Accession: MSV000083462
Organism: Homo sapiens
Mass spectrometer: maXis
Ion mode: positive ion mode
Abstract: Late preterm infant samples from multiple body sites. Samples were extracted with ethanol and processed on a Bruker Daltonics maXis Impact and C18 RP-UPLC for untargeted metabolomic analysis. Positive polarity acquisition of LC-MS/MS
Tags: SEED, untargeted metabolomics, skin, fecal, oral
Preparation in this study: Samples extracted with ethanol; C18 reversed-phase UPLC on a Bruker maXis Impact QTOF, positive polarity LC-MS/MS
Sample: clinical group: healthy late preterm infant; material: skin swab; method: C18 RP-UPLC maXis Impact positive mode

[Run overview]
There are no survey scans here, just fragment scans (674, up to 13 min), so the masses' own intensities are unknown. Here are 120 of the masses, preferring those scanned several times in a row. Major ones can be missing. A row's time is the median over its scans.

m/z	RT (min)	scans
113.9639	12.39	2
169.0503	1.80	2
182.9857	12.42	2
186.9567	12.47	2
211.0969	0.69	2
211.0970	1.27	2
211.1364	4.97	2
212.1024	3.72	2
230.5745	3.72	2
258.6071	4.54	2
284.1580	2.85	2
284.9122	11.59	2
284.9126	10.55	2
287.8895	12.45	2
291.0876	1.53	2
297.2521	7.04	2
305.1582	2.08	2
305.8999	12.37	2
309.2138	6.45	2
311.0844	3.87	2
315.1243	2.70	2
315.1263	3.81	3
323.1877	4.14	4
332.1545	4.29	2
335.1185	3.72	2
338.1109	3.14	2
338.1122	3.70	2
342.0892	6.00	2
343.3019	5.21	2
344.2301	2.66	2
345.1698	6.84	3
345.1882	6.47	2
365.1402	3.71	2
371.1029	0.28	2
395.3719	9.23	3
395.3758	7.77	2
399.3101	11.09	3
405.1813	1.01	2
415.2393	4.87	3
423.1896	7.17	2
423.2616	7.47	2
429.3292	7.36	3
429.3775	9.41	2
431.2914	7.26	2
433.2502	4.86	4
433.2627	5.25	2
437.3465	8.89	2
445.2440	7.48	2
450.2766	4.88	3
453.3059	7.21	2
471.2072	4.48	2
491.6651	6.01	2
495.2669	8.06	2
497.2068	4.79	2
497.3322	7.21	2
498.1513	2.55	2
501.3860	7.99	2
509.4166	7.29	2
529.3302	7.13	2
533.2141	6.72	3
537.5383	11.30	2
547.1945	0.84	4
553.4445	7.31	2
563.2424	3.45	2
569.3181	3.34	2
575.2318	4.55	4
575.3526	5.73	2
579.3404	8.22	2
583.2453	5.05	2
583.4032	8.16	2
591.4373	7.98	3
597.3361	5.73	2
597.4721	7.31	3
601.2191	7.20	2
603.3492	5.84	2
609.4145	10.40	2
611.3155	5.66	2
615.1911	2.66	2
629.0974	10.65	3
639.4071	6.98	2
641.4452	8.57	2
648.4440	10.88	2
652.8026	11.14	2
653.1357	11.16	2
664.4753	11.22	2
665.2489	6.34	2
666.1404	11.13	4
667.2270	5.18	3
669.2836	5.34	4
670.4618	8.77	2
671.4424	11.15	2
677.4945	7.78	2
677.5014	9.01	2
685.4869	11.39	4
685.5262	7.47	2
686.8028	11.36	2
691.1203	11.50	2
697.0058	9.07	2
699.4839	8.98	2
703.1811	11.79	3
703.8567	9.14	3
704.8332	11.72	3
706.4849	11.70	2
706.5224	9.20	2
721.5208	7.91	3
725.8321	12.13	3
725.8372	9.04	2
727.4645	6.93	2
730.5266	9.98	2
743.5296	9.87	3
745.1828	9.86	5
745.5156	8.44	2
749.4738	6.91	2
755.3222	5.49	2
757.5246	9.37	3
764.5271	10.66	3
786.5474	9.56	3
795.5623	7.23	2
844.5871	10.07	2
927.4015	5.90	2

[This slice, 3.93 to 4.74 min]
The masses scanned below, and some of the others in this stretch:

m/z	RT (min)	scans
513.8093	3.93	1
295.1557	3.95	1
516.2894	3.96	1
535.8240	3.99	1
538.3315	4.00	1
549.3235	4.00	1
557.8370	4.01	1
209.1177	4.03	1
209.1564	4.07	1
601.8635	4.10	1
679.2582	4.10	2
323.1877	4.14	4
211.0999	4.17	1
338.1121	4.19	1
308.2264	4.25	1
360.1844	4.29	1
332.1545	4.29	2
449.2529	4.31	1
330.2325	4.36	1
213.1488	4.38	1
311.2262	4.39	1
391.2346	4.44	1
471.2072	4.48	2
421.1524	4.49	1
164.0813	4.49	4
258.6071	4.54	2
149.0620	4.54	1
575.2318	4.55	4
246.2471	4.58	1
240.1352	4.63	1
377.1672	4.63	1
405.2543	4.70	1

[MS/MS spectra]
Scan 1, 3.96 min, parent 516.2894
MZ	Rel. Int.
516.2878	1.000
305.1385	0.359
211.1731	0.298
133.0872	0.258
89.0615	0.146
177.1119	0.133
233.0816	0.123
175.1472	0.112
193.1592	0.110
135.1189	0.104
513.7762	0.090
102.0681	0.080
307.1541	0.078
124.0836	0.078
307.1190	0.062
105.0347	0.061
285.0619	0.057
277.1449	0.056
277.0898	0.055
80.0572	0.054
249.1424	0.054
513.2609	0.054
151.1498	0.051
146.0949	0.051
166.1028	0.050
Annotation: Fragments with one fitting formula: 151.1498 C11H19+, 135.1189 C10H15+, 89.0615 C4H9O2+. Possible markers: 89.0615 (polyethylene glycol unit).

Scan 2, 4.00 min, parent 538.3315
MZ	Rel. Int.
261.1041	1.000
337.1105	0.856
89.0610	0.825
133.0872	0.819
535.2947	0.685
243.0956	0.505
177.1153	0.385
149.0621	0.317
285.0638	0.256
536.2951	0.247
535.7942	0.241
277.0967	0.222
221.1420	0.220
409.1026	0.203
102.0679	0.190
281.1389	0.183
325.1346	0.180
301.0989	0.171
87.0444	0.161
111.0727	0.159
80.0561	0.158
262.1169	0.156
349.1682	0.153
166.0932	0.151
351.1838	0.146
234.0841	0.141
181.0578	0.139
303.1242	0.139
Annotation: Fragments with one fitting formula: 89.0610 C4H9O2+, 87.0444 C4H7O2+. Possible markers: 89.0610 (polyethylene glycol unit).

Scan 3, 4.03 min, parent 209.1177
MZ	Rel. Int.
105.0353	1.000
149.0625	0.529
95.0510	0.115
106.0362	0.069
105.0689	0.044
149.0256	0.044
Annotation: C12H17O3+; most likely C12H16O3 as [M+H]+. No structure assigned. (p = 0.93). Likely class: Benzene and substituted derivatives. A better scan would help confirm this.
Possible structures for C12H16O3 [M+H]+ (probability):
  2-propoxyethyl benzoate, CCCOCCOC(=O)c1ccccc1, p=0.30
  2-propan-2-yloxyethyl benzoate, CC(C)OCCOC(=O)c1ccccc1, p=0.08
  not listed, p=0.62
Assigned peaks:
  105.0689: C8H9+
  105.0353: C7H5O+
  95.0510: C6H7O+

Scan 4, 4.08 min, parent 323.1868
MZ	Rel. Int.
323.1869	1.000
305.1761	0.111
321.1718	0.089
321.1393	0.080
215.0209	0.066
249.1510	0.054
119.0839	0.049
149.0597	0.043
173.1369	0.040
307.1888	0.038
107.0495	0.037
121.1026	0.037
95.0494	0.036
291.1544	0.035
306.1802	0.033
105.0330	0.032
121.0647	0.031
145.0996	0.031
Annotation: C18H27O5+; most likely C18H26O5 as [M+H]+. No structure assigned. A better scan would help confirm this. (p = 0.70).
Assigned peaks:
  323.1869: C18H27O5+ precursor
  305.1761: C18H25O4+ loss of H2O
  249.1510: C15H21O3+ loss of C3H6O2
  149.0597: C9H9O2+
  145.0996: C11H13+
  121.1026: C9H13+
  121.0647: C8H9O+
  119.0839: C9H11+
  107.0495: C7H7O+
  105.0330: C7H5O+
  95.0494: C6H7O+

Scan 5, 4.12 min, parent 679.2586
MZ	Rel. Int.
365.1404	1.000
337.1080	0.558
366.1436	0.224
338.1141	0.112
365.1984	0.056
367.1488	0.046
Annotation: Ranked ion formulas (unconfirmed): C33H43O15+, score 0.45.

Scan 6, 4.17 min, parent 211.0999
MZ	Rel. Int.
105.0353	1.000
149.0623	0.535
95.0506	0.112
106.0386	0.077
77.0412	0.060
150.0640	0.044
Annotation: Ranked ion formulas (unconfirmed): C8H19O4S+, score 0.23.

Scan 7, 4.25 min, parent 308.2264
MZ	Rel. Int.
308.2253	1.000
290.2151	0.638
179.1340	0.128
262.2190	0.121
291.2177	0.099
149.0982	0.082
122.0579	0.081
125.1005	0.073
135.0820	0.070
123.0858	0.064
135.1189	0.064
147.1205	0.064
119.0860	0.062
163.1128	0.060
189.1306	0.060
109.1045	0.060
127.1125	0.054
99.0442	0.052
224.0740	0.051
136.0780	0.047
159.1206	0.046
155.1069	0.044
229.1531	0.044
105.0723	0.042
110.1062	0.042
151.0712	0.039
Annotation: Best ion formula, uncertain: C15H34NO3S+. (p = 0.63).
Assigned peaks:
  308.2253: C15H34NO3S+ precursor
  290.2151: C15H32NO2S+ loss of H2O
  262.2190: C14H32NOS+ loss of CH2O2
  189.1306: C10H21OS+
  163.1128: C11H15O+
  159.1206: C9H19S+
  155.1069: C9H15O2+
  147.1205: C8H19S+
  136.0780: C5H14NOS+
  135.1189: C10H15+
  135.0820: C9H11O+
  127.1125: C8H15O+
  119.0860: C9H11+
  105.0723: C5H13S+
  99.0442: C5H7O2+

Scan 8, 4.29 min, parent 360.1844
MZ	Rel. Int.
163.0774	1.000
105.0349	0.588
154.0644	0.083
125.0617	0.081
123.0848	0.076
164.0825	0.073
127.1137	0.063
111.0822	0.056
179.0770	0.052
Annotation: Tentatively Di(propylene glycol) dibenzoate, CC(COCC(C)OC(=O)c1ccccc1)OC(=O)c1ccccc1 (C20H22O5, [M+NH4]+). (p = 0.61). Likely class: Benzene and substituted derivatives.
Possible structures for C20H22O5 [M+NH4]+ (probability):
  Di(propylene glycol) dibenzoate, CC(COCC(C)OC(=O)c1ccccc1)OC(=O)c1ccccc1, p=0.61
  2-(2-benzoyloxypropoxy)propyl benzoate, CC(COC(=O)c1ccccc1)OCC(C)OC(=O)c1ccccc1, p=0.14
  2-(1-benzoyloxypropan-2-yloxy)propyl benzoate, CC(COC(=O)c1ccccc1)OC(C)COC(=O)c1ccccc1, p=0.06
  3-(3-benzoyloxypropoxy)propyl benzoate, O=C(OCCCOCCCOC(=O)c1ccccc1)c1ccccc1, p=0.04
  not listed, p=0.15
Assigned peaks:
  163.0774: C10H11O2+
  154.0644: C11H8N+
  127.1137: C8H15O+
  125.0617: C7H9O2+
  111.0822: C7H11O+
  105.0349: C7H5O+

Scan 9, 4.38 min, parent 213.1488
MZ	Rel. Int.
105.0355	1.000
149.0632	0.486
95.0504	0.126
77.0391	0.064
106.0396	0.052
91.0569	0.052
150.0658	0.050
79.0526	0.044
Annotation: Best ion formula, uncertain: C12H21O3+. The call may need more than this one scan. (p = 0.74).
Assigned peaks:
  105.0355: C7H5O+
  95.0504: C6H7O+
  79.0526: C6H7+
  77.0391: C6H5+

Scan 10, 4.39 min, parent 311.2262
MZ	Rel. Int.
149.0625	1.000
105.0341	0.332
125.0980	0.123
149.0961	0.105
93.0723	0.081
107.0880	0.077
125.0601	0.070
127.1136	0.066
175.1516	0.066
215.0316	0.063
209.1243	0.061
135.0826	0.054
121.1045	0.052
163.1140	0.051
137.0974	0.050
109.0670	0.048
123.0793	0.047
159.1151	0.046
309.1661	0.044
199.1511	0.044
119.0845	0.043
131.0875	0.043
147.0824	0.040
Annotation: Fragments with one fitting formula: 127.1136 C8H15O+, 125.0980 C8H13O+.

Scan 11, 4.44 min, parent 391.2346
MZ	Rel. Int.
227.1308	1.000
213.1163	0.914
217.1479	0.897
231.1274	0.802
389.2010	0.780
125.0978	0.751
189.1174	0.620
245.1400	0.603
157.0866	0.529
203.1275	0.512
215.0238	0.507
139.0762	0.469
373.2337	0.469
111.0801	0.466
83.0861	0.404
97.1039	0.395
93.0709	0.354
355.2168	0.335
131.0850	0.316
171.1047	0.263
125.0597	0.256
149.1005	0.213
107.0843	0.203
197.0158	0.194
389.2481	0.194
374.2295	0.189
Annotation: Best ion formula, uncertain: C19H35O8+. A better scan would help confirm this.

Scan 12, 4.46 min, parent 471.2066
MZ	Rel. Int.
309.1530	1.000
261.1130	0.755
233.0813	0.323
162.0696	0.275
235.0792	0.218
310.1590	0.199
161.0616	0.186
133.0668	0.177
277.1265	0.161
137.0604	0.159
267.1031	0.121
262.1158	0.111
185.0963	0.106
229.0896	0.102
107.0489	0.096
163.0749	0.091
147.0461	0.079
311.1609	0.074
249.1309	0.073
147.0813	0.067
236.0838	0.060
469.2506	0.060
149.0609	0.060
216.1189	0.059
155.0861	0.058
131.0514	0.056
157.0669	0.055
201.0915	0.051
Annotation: Best ion formula, uncertain: C26H31O8+. A better scan would help confirm this. (p = 0.70).
Assigned peaks:
  277.1265: C12H21O7+
  267.1031: C17H15O3+
  261.1130: C15H17O4+
  249.1309: C11H21O6+
  235.0792: C9H15O7+
  233.0813: C13H13O4+
  229.0896: C7H17O8+
  201.0915: C13H13O2+
  185.0963: C13H13O+
  161.0616: C10H9O2+
  157.0669: C11H9O+
  155.0861: C12H11+
  149.0609: C9H9O2+
  147.0813: C10H11O+
  147.0461: C9H7O2+
  137.0604: C8H9O2+
  133.0668: C9H9O+
  107.0489: C7H7O+

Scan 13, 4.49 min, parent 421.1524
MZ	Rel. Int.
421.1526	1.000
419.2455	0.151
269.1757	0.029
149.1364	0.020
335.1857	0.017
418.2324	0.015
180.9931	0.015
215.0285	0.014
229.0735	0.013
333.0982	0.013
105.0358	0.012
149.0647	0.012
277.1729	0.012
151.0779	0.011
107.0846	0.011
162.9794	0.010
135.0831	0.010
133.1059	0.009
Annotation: Best ion formula, uncertain: C19H26NaO9+. A better scan would help confirm this.

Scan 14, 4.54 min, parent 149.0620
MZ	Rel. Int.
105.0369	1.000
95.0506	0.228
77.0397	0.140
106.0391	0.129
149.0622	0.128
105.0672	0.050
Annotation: Ranked ion formulas (unconfirmed): C6H13O2S+, score 0.24.

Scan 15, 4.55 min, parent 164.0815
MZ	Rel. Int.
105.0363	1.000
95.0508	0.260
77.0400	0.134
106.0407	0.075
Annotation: Best ion formula, uncertain: C8H10N3O+. Some main peaks are unassigned, so the spectrum may be mixed.

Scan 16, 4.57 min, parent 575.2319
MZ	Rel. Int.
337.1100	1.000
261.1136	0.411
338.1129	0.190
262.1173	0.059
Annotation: Best ion formula, uncertain: C31H36NaO9+. (p = 0.60).
Assigned peaks:
  337.1100: C20H17O5+
  261.1136: C15H17O4+

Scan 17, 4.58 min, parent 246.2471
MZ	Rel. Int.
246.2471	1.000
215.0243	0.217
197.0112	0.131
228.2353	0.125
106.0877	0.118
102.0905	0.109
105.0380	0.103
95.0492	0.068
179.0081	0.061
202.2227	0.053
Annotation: Losses from the precursor: H2O to 228.2353. Fragments with one fitting formula: 106.0877 C4H12NO2+.

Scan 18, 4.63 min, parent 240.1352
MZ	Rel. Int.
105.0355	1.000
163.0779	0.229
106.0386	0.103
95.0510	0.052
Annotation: Ranked ion formulas (unconfirmed): C11H18N3O3+, score 0.65. If right, neutral C11H17N3O3, [M+H]+. Under C11H18N3O3+: assigned product ions: 105.0355 C7H5O+, 95.0510 C6H7O+.

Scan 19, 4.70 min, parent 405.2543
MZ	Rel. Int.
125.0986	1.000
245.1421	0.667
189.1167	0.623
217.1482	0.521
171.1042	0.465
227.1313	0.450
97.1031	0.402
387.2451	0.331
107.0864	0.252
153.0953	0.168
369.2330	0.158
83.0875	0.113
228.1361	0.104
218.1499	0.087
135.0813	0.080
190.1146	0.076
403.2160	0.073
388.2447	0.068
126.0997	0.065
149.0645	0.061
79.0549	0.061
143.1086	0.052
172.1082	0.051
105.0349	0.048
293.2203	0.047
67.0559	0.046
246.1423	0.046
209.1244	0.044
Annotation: Composition C20H37O8+; not identified further. Some main peaks are unassigned, so the spectrum may be mixed.

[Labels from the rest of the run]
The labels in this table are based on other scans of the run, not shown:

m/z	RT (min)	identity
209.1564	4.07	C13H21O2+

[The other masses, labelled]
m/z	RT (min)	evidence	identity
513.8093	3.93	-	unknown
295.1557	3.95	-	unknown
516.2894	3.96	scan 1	unknown
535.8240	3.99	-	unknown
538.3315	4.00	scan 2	unknown
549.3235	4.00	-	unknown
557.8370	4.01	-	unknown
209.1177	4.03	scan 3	probably C12H16O3 [M+H]+
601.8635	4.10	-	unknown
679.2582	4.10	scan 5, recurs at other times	unknown (perhaps background, or a peak's tail)
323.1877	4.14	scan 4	probably C18H26O5 [M+H]+
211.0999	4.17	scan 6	unknown
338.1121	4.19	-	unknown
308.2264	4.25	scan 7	tentatively C15H34NO3S+
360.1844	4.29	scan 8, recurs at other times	tentatively Di(propylene glycol) dibenzoate, C20H22O5 [M+NH4]+, usually a lab contaminant (perhaps background, or a peak's tail)
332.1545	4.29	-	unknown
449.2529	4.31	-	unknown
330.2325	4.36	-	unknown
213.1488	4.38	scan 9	tentatively C12H21O3+
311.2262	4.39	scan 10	unknown
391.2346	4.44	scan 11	tentatively C19H35O8+
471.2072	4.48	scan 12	tentatively C26H31O8+
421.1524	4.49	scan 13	tentatively C19H26NaO9+
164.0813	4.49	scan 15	tentatively C8H10N3O+ (the spectrum may be mixed)
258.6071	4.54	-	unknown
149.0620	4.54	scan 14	unknown
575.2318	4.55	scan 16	tentatively C31H36NaO9+
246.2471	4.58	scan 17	unknown
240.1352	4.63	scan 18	unknown
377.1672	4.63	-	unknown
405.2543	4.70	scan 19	probably C20H37O8+ (the spectrum may be mixed)